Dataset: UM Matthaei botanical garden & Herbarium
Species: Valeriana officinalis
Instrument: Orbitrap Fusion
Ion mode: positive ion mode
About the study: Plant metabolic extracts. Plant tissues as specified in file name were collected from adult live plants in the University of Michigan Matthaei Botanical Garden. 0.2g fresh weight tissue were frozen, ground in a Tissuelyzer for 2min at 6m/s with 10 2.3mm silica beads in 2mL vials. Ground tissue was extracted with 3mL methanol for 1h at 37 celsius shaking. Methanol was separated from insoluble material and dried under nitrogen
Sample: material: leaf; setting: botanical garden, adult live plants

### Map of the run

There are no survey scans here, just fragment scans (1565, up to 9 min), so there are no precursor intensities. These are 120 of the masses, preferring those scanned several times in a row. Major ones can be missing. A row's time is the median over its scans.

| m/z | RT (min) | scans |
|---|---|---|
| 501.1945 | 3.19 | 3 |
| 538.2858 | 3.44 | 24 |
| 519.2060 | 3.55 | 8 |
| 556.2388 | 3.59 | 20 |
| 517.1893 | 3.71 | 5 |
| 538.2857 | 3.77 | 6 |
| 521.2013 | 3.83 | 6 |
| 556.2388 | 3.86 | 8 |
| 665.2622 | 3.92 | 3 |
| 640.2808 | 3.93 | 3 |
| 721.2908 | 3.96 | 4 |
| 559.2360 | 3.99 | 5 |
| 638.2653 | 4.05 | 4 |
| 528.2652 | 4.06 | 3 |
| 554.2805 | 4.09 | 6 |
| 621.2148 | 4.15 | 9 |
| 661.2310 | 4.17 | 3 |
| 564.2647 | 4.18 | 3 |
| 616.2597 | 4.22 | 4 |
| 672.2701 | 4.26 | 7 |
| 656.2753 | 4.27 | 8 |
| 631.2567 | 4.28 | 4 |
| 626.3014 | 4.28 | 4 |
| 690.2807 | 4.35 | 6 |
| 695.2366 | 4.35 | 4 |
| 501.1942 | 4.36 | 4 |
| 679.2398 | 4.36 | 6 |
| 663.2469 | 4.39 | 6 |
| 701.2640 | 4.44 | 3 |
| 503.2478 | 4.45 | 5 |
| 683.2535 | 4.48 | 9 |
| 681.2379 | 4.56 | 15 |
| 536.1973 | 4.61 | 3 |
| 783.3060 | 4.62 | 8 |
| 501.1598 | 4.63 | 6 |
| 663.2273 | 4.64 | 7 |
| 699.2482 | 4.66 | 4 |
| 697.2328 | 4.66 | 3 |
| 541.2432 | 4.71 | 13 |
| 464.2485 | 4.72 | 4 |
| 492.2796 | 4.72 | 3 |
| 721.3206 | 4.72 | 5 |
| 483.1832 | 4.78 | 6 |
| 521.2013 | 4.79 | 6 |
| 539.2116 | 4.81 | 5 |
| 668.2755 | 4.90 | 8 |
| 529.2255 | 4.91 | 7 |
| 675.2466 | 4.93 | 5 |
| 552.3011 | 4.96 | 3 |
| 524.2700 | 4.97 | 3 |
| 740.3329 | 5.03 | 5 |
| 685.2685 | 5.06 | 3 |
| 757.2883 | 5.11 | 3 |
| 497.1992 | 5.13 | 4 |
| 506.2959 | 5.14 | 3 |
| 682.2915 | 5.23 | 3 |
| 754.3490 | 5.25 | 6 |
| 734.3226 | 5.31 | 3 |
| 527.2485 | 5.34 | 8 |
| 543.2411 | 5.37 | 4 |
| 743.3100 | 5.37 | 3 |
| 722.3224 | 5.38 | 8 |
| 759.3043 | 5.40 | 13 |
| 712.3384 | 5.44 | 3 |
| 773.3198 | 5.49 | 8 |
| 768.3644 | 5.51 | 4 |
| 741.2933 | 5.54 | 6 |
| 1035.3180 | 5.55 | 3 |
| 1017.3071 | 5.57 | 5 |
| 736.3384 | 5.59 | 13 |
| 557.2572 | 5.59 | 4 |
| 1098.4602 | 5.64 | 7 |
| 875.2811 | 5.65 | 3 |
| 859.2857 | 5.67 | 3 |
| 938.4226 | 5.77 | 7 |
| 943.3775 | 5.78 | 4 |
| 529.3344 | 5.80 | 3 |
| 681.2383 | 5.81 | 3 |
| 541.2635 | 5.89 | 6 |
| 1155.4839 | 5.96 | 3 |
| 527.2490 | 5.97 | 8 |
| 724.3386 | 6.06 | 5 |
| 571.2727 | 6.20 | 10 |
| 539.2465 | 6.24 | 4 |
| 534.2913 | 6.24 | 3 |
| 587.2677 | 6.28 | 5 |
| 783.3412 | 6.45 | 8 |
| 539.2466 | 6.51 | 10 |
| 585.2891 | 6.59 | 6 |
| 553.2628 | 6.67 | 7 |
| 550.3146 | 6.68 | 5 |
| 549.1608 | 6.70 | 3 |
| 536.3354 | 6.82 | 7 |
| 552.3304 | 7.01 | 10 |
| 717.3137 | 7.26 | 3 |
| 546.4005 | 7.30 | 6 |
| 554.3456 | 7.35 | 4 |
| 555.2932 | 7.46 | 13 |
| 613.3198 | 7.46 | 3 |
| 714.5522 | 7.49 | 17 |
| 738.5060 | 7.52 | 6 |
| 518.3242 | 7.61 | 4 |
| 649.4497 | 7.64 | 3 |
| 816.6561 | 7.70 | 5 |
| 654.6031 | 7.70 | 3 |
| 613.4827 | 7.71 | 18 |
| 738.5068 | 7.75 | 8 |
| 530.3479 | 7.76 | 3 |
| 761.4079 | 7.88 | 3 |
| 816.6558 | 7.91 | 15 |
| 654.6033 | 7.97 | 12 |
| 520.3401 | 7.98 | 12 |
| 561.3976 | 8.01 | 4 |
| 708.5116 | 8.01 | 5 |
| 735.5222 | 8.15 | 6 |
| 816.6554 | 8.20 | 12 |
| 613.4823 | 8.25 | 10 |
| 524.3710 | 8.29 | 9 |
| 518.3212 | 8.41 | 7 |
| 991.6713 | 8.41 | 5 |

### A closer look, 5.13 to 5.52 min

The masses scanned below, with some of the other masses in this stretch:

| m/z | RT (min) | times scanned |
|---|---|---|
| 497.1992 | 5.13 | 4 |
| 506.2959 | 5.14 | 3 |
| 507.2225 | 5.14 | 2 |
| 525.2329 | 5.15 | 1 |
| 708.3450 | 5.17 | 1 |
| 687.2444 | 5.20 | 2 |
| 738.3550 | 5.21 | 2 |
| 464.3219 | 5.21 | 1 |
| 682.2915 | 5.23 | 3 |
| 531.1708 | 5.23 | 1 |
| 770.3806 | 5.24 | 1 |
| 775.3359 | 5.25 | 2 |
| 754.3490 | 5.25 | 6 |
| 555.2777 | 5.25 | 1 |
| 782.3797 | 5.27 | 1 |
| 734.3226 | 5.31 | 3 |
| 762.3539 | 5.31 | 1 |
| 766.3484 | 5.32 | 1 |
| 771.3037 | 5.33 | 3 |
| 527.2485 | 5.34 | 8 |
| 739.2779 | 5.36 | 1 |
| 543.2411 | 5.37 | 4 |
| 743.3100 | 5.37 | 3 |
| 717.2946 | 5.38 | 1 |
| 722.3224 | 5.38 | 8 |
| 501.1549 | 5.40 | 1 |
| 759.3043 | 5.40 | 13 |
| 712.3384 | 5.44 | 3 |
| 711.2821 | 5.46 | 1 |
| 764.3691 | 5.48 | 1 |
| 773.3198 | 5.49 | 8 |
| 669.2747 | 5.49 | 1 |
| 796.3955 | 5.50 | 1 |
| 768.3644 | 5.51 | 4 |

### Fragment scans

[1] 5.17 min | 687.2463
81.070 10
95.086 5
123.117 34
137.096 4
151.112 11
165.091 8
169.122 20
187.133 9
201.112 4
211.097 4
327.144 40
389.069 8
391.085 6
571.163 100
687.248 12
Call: Likely formula C29H44O17 ([M+Na]+, ion C29H44NaO17+). This ion alone may not settle the call.
Annotated peaks:
  81.070 = C6H9+
  95.086 = C7H11+
  123.117 = C9H15+
  151.112 = C10H15O+
  165.091 = C10H13O2+
  169.122 = C10H17O2+
  187.133 = C10H19O3+
  391.085 = C13H20NaO12+
  571.163 = C23H32NaO15+ loss of C6H12O2
  687.248 = C29H44NaO17+ precursor

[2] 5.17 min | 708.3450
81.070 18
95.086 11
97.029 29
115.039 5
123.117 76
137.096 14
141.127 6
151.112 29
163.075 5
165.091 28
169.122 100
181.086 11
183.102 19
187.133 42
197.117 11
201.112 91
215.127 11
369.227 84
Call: Likely formula C32H50O16 ([M+NH4]+, ion C32H54NO16+).
Annotated peaks:
  81.070 = C6H9+
  95.086 = C7H11+
  97.029 = C5H5O2+
  115.039 = C5H7O3+
  123.117 = C9H15+
  137.096 = C9H13O+
  141.127 = C9H17O+
  151.112 = C10H15O+
  163.075 = C10H11O2+
  165.091 = C10H13O2+
  169.122 = C10H17O2+
  181.086 = C10H13O3+
  183.102 = C10H15O3+
  187.133 = C10H19O3+
  197.117 = C11H17O3+
  201.112 = C10H17O4+
  369.227 = C20H33O6+

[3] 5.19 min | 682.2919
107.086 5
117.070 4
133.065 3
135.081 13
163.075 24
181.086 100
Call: Comes out with scan 1, and the two masses fit one molecule, C29H44O17, as [M+Na]+ there and [M+NH4]+ here. That would make the ion C29H48NO17+.
Annotated peaks:
  107.086 = C8H11+
  117.070 = C9H9+
  135.081 = C9H11O+
  163.075 = C10H11O2+
  181.086 = C10H13O3+

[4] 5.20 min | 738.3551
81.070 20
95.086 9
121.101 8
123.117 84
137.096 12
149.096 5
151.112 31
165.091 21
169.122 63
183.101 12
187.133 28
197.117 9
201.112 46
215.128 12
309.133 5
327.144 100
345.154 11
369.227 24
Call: Likely formula C33H52O17 ([M+NH4]+, ion C33H56NO17+).
Annotated peaks:
  81.070 = C6H9+
  95.086 = C7H11+
  121.101 = C9H13+
  123.117 = C9H15+
  137.096 = C9H13O+
  149.096 = C10H13O+
  151.112 = C10H15O+
  165.091 = C10H13O2+
  169.122 = C10H17O2+
  183.101 = C10H15O3+
  187.133 = C10H19O3+
  197.117 = C11H17O3+
  201.112 = C10H17O4+
  215.128 = C11H19O4+
  345.154 = C16H25O8+
  369.227 = C20H33O6+

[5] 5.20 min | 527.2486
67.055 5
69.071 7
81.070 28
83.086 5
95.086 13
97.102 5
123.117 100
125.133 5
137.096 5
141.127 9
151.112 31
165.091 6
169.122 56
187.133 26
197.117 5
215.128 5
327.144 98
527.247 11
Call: Best ion formula, uncertain: C26H39O11+.
Annotated peaks:
  67.055 = C5H7+
  69.071 = C5H9+
  81.070 = C6H9+
  83.086 = C6H11+
  95.086 = C7H11+
  97.102 = C7H13+
  123.117 = C9H15+
  125.133 = C9H17+
  137.096 = C9H13O+
  141.127 = C9H17O+
  151.112 = C10H15O+
  165.091 = C10H13O2+
  169.122 = C10H17O2+
  187.133 = C10H19O3+
  197.117 = C11H17O3+
  215.128 = C11H19O4+
  527.247 = C26H39O11+ precursor

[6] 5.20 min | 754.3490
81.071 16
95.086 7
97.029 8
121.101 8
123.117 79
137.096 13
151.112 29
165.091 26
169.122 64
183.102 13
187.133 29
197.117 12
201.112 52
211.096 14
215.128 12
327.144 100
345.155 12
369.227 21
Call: Best ion formula, uncertain: C33H56NO18+.
Annotated peaks:
  81.071 = C6H9+
  95.086 = C7H11+
  97.029 = C5H5O2+
  121.101 = C9H13+
  123.117 = C9H15+
  137.096 = C9H13O+
  151.112 = C10H15O+
  165.091 = C10H13O2+
  169.122 = C10H17O2+
  183.102 = C10H15O3+
  187.133 = C10H19O3+
  197.117 = C11H17O3+
  201.112 = C10H17O4+
  211.096 = C11H15O4+
  345.155 = C16H25O8+

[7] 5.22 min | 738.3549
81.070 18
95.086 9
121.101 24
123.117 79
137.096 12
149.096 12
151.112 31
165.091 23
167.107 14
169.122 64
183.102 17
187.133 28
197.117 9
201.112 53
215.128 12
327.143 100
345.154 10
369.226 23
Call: Likely formula C33H52O17 ([M+NH4]+, ion C33H56NO17+).
Annotated peaks:
  81.070 = C6H9+
  95.086 = C7H11+
  121.101 = C9H13+
  123.117 = C9H15+
  137.096 = C9H13O+
  149.096 = C10H13O+
  151.112 = C10H15O+
  165.091 = C10H13O2+
  167.107 = C10H15O2+
  169.122 = C10H17O2+
  183.102 = C10H15O3+
  187.133 = C10H19O3+
  201.112 = C10H17O4+
  215.128 = C11H19O4+

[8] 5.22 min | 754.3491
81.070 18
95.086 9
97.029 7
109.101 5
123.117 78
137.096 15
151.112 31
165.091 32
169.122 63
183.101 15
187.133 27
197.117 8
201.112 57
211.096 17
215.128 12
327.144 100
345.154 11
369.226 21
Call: Best ion formula, uncertain: C33H56NO18+.
Annotated peaks:
  81.070 = C6H9+
  95.086 = C7H11+
  97.029 = C5H5O2+
  109.101 = C8H13+
  123.117 = C9H15+
  137.096 = C9H13O+
  151.112 = C10H15O+
  165.091 = C10H13O2+
  169.122 = C10H17O2+
  183.101 = C10H15O3+
  187.133 = C10H19O3+
  197.117 = C11H17O3+
  201.112 = C10H17O4+
  215.128 = C11H19O4+
  345.154 = C16H25O8+

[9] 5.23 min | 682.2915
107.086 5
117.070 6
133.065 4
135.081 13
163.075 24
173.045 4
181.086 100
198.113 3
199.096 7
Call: Elutes with scan 1, and together they fit one molecule, C29H44O17, as [M+Na]+ there and [M+NH4]+ here. The ion is then C29H48NO17+.
Annotated peaks:
  107.086 = C8H11+
  117.070 = C9H9+
  133.065 = C9H9O+
  135.081 = C9H11O+
  163.075 = C10H11O2+
  181.086 = C10H13O3+
  199.096 = C10H15O4+

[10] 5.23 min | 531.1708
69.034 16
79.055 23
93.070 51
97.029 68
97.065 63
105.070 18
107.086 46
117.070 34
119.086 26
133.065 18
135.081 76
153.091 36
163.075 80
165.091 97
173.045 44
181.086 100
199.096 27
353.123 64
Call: Best ion formula, uncertain: C23H31O14+.
Annotated peaks:
  69.034 = C4H5O+
  79.055 = C6H7+
  93.070 = C7H9+
  97.029 = C5H5O2+
  97.065 = C6H9O+
  105.070 = C8H9+
  107.086 = C8H11+
  117.070 = C9H9+
  119.086 = C9H11+
  133.065 = C9H9O+
  135.081 = C9H11O+
  153.091 = C9H13O2+
  163.075 = C10H11O2+
  165.091 = C10H13O2+
  173.045 = C7H9O5+
  181.086 = C10H13O3+
  199.096 = C10H15O4+

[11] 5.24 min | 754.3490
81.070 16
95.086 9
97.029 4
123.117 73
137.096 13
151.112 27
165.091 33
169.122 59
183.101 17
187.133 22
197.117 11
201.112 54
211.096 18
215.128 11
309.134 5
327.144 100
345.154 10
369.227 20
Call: Best ion formula, uncertain: C33H56NO18+.
Annotated peaks:
  81.070 = C6H9+
  95.086 = C7H11+
  97.029 = C5H5O2+
  123.117 = C9H15+
  137.096 = C9H13O+
  151.112 = C10H15O+
  165.091 = C10H13O2+
  169.122 = C10H17O2+
  183.101 = C10H15O3+
  187.133 = C10H19O3+
  197.117 = C11H17O3+
  201.112 = C10H17O4+
  211.096 = C11H15O4+
  215.128 = C11H19O4+
  309.134 = C16H21O6+
  345.154 = C16H25O8+
  369.227 = C20H33O6+

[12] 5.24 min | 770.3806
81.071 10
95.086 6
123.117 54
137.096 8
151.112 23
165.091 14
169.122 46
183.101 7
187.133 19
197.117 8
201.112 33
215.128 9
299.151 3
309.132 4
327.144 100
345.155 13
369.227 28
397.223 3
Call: Small ions: 123.117 C9H15+, 95.086 C7H11+, 81.071 C6H9+. Formula: undetermined. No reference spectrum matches.

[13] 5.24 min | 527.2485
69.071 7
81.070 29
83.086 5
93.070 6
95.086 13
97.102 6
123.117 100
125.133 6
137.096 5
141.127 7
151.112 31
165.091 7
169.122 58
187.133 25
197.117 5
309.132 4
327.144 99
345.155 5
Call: Best ion formula, uncertain: C26H39O11+.
Annotated peaks:
  69.071 = C5H9+
  81.070 = C6H9+
  83.086 = C6H11+
  93.070 = C7H9+
  95.086 = C7H11+
  97.102 = C7H13+
  123.117 = C9H15+
  125.133 = C9H17+
  137.096 = C9H13O+
  141.127 = C9H17O+
  151.112 = C10H15O+
  165.091 = C10H13O2+
  169.122 = C10H17O2+
  187.133 = C10H19O3+
  197.117 = C11H17O3+
  345.155 = C16H25O8+ loss of C10H14O3

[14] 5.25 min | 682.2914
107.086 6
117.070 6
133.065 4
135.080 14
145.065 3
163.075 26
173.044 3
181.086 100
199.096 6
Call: Elutes with scan 1, and the two masses fit one molecule, C29H44O17, as [M+Na]+ there and [M+NH4]+ here. That would make the ion C29H48NO17+.
Annotated peaks:
  107.086 = C8H11+
  117.070 = C9H9+
  135.080 = C9H11O+
  163.075 = C10H11O2+
  181.086 = C10H13O3+

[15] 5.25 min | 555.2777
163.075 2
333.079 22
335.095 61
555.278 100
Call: Likely formula C26H44O11 ([M+Na]+, ion C26H44NaO11+).
Annotated peaks:
  163.075 = C10H11O2+
  335.095 = C11H20NaO10+
  555.278 = C26H44NaO11+ precursor

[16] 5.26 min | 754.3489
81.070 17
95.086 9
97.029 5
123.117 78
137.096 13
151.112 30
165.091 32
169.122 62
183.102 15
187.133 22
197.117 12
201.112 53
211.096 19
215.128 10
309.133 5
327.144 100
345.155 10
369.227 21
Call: Best ion formula, uncertain: C33H56NO18+.
Annotated peaks:
  81.070 = C6H9+
  95.086 = C7H11+
  97.029 = C5H5O2+
  123.117 = C9H15+
  137.096 = C9H13O+
  151.112 = C10H15O+
  165.091 = C10H13O2+
  169.122 = C10H17O2+
  183.102 = C10H15O3+
  187.133 = C10H19O3+
  197.117 = C11H17O3+
  201.112 = C10H17O4+
  211.096 = C11H15O4+
  215.128 = C11H19O4+
  345.155 = C16H25O8+
  369.227 = C20H33O6+

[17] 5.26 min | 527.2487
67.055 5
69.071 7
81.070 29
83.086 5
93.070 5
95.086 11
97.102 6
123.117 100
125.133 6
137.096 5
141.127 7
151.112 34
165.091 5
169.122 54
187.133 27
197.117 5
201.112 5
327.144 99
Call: Best ion formula, uncertain: C26H39O11+.
Annotated peaks:
  67.055 = C5H7+
  69.071 = C5H9+
  81.070 = C6H9+
  83.086 = C6H11+
  93.070 = C7H9+
  95.086 = C7H11+
  97.102 = C7H13+
  123.117 = C9H15+
  125.133 = C9H17+
  137.096 = C9H13O+
  141.127 = C9H17O+
  151.112 = C10H15O+
  165.091 = C10H13O2+
  169.122 = C10H17O2+
  187.133 = C10H19O3+
  197.117 = C11H17O3+
  201.112 = C10H17O4+

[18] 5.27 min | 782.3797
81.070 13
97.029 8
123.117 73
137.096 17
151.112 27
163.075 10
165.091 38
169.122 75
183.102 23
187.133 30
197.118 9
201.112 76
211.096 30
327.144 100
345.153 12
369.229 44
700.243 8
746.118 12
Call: Small ions: 123.117 C9H15+, 97.029 C5H5O2+, 81.070 C6H9+. Formula: undetermined. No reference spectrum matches.

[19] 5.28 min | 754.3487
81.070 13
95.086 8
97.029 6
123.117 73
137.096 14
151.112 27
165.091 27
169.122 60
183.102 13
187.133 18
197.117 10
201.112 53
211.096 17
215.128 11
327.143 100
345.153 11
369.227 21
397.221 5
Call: Best ion formula, uncertain: C33H56NO18+.
Annotated peaks:
  81.070 = C6H9+
  95.086 = C7H11+
  97.029 = C5H5O2+
  123.117 = C9H15+
  137.096 = C9H13O+
  151.112 = C10H15O+
  165.091 = C10H13O2+
  169.122 = C10H17O2+
  183.102 = C10H15O3+
  187.133 = C10H19O3+
  197.117 = C11H17O3+
  201.112 = C10H17O4+
  211.096 = C11H15O4+
  215.128 = C11H19O4+
  345.153 = C26H19N+•
  369.227 = C20H33O6+

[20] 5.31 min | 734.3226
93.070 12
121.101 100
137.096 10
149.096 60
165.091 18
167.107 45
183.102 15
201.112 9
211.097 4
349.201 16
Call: Likely formula C33H48O17 ([M+NH4]+, ion C33H52NO17+).
Annotated peaks:
  93.070 = C7H9+
  121.101 = C9H13+
  137.096 = C9H13O+
  149.096 = C10H13O+
  165.091 = C10H13O2+
  167.107 = C10H15O2+
  183.102 = C10H15O3+
  201.112 = C10H17O4+

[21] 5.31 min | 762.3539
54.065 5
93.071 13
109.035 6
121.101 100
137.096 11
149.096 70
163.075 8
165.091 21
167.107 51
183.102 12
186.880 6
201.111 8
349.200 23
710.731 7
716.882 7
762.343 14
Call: Likely formula C35H52O17 ([M+NH4]+, ion C35H56NO17+).
Annotated peaks:
  93.071 = C7H9+
  121.101 = C9H13+
  137.096 = C9H13O+
  149.096 = C10H13O+
  163.075 = C10H11O2+
  165.091 = C10H13O2+
  167.107 = C10H15O2+
  183.102 = C10H15O3+

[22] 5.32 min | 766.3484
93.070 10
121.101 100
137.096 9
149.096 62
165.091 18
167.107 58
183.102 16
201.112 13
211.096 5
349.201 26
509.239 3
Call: Best ion formula, uncertain: C34H56NO18+.
Annotated peaks:
  93.070 = C7H9+
  121.101 = C9H13+
  137.096 = C9H13O+
  149.096 = C10H13O+
  165.091 = C10H13O2+
  167.107 = C10H15O2+
  183.102 = C10H15O3+
  201.112 = C10H17O4+

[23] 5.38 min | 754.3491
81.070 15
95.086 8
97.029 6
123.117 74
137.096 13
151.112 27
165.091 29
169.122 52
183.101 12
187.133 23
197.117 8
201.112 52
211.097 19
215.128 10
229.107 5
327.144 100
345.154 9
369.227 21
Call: Best ion formula, uncertain: C33H56NO18+.
Annotated peaks:
  81.070 = C6H9+
  95.086 = C7H11+
  97.029 = C5H5O2+
  123.117 = C9H15+
  137.096 = C9H13O+
  151.112 = C10H15O+
  165.091 = C10H13O2+
  169.122 = C10H17O2+
  187.133 = C10H19O3+
  197.117 = C11H17O3+
  201.112 = C10H17O4+
  211.097 = C11H15O4+
  215.128 = C11H19O4+
  369.227 = C20H33O6+

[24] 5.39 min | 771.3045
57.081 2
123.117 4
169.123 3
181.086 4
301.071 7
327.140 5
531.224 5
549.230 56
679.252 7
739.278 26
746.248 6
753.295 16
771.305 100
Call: Losses from the precursor: H2O to 753.295. Small ions: 169.123 C10H17O2+, 123.117 C9H15+. Formula: undetermined. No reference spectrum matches.

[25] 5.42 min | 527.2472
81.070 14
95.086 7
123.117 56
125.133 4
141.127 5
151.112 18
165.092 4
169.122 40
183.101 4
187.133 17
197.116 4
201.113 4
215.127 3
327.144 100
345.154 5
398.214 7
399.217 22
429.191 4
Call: Best ion formula, uncertain: C26H39O11+.
Annotated peaks:
  81.070 = C6H9+
  95.086 = C7H11+
  123.117 = C9H15+
  125.133 = C9H17+
  141.127 = C9H17O+
  151.112 = C10H15O+
  165.092 = C10H13O2+
  169.122 = C10H17O2+
  187.133 = C10H19O3+
  201.113 = C10H17O4+
  345.154 = C16H25O8+ loss of C10H14O3
  399.217 = C24H31O5+

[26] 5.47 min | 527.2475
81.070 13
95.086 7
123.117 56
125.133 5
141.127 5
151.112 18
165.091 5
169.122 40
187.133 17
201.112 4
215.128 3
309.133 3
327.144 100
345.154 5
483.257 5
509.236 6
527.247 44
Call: Best ion formula, uncertain: C26H39O11+.
Annotated peaks:
  81.070 = C6H9+
  95.086 = C7H11+
  123.117 = C9H15+
  125.133 = C9H17+
  141.127 = C9H17O+
  151.112 = C10H15O+
  165.091 = C10H13O2+
  169.122 = C10H17O2+
  187.133 = C10H19O3+
  527.247 = C26H39O11+ precursor

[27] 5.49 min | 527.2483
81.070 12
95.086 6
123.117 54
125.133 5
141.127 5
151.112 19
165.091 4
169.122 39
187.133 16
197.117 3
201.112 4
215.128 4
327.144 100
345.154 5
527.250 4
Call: Best ion formula, uncertain: C26H39O11+.
Annotated peaks:
  81.070 = C6H9+
  95.086 = C7H11+
  123.117 = C9H15+
  125.133 = C9H17+
  141.127 = C9H17O+
  151.112 = C10H15O+
  169.122 = C10H17O2+
  187.133 = C10H19O3+
  345.154 = C16H25O8+ loss of C10H14O3
  527.250 = C26H39O11+ precursor

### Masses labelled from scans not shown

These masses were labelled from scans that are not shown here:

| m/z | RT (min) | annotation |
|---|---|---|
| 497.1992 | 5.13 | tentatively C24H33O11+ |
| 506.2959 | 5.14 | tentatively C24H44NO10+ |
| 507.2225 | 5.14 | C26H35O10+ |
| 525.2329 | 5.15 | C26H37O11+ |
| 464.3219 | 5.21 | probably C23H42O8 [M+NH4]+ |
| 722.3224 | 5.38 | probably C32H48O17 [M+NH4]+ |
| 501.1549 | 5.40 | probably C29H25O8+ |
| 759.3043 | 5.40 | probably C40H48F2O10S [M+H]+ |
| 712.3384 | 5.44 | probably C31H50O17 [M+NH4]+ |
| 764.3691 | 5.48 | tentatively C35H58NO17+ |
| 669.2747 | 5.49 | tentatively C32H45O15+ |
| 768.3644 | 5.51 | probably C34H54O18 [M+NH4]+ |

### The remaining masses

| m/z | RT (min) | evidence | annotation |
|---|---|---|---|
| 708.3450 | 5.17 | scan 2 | probably C32H50O16 [M+NH4]+ |
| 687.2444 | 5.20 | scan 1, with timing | probably [M+Na]+ of the molecule that gives 682.2915 (C29H44O17) |
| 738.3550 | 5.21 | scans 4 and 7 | probably C33H52O17 [M+NH4]+ |
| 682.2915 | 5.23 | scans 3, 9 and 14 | probably C29H44O17 [M+NH4]+ |
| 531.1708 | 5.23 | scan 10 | tentatively C23H31O14+ |
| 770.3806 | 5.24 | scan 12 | unknown |
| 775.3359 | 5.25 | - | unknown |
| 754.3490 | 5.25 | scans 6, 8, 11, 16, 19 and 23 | tentatively C33H56NO18+ |
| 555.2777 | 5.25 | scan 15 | probably C26H44O11 [M+Na]+ |
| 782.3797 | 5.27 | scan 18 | unknown |
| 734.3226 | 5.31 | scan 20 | probably C33H48O17 [M+NH4]+ |
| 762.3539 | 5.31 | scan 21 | probably C35H52O17 [M+NH4]+ |
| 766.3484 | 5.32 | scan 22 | tentatively C34H56NO18+ |
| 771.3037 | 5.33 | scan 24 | unknown |
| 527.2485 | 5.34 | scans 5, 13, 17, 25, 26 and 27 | tentatively C26H39O11+ |
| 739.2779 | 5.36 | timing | probably [M+Na]+ of the molecule that gives 734.3226 (C33H48O17) |
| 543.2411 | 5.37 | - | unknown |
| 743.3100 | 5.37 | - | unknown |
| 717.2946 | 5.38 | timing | probably [M+Na]+ of the molecule that gives 712.3384 (C31H50O17) |
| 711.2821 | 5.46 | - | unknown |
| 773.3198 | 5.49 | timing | probably [M+Na]+ of the molecule that gives 768.3644 (C34H54O18) |
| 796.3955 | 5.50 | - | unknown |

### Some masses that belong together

- At 5.23 min, 2 masses probably come from one molecule, C29H44O17: 682.2915 [M+NH4]+ and 687.2444 [M+Na]+.
- At 5.31 min, 2 masses probably come from one molecule, C33H48O17: 734.3226 [M+NH4]+ and 739.2779 [M+Na]+.
- At 5.44 min, 2 masses probably come from one molecule, C31H50O17: 712.3384 [M+NH4]+ and 717.2946 [M+Na]+.
- At 5.51 min, 2 masses probably come from one molecule, C34H54O18: 768.3644 [M+NH4]+ and 773.3198 [M+Na]+.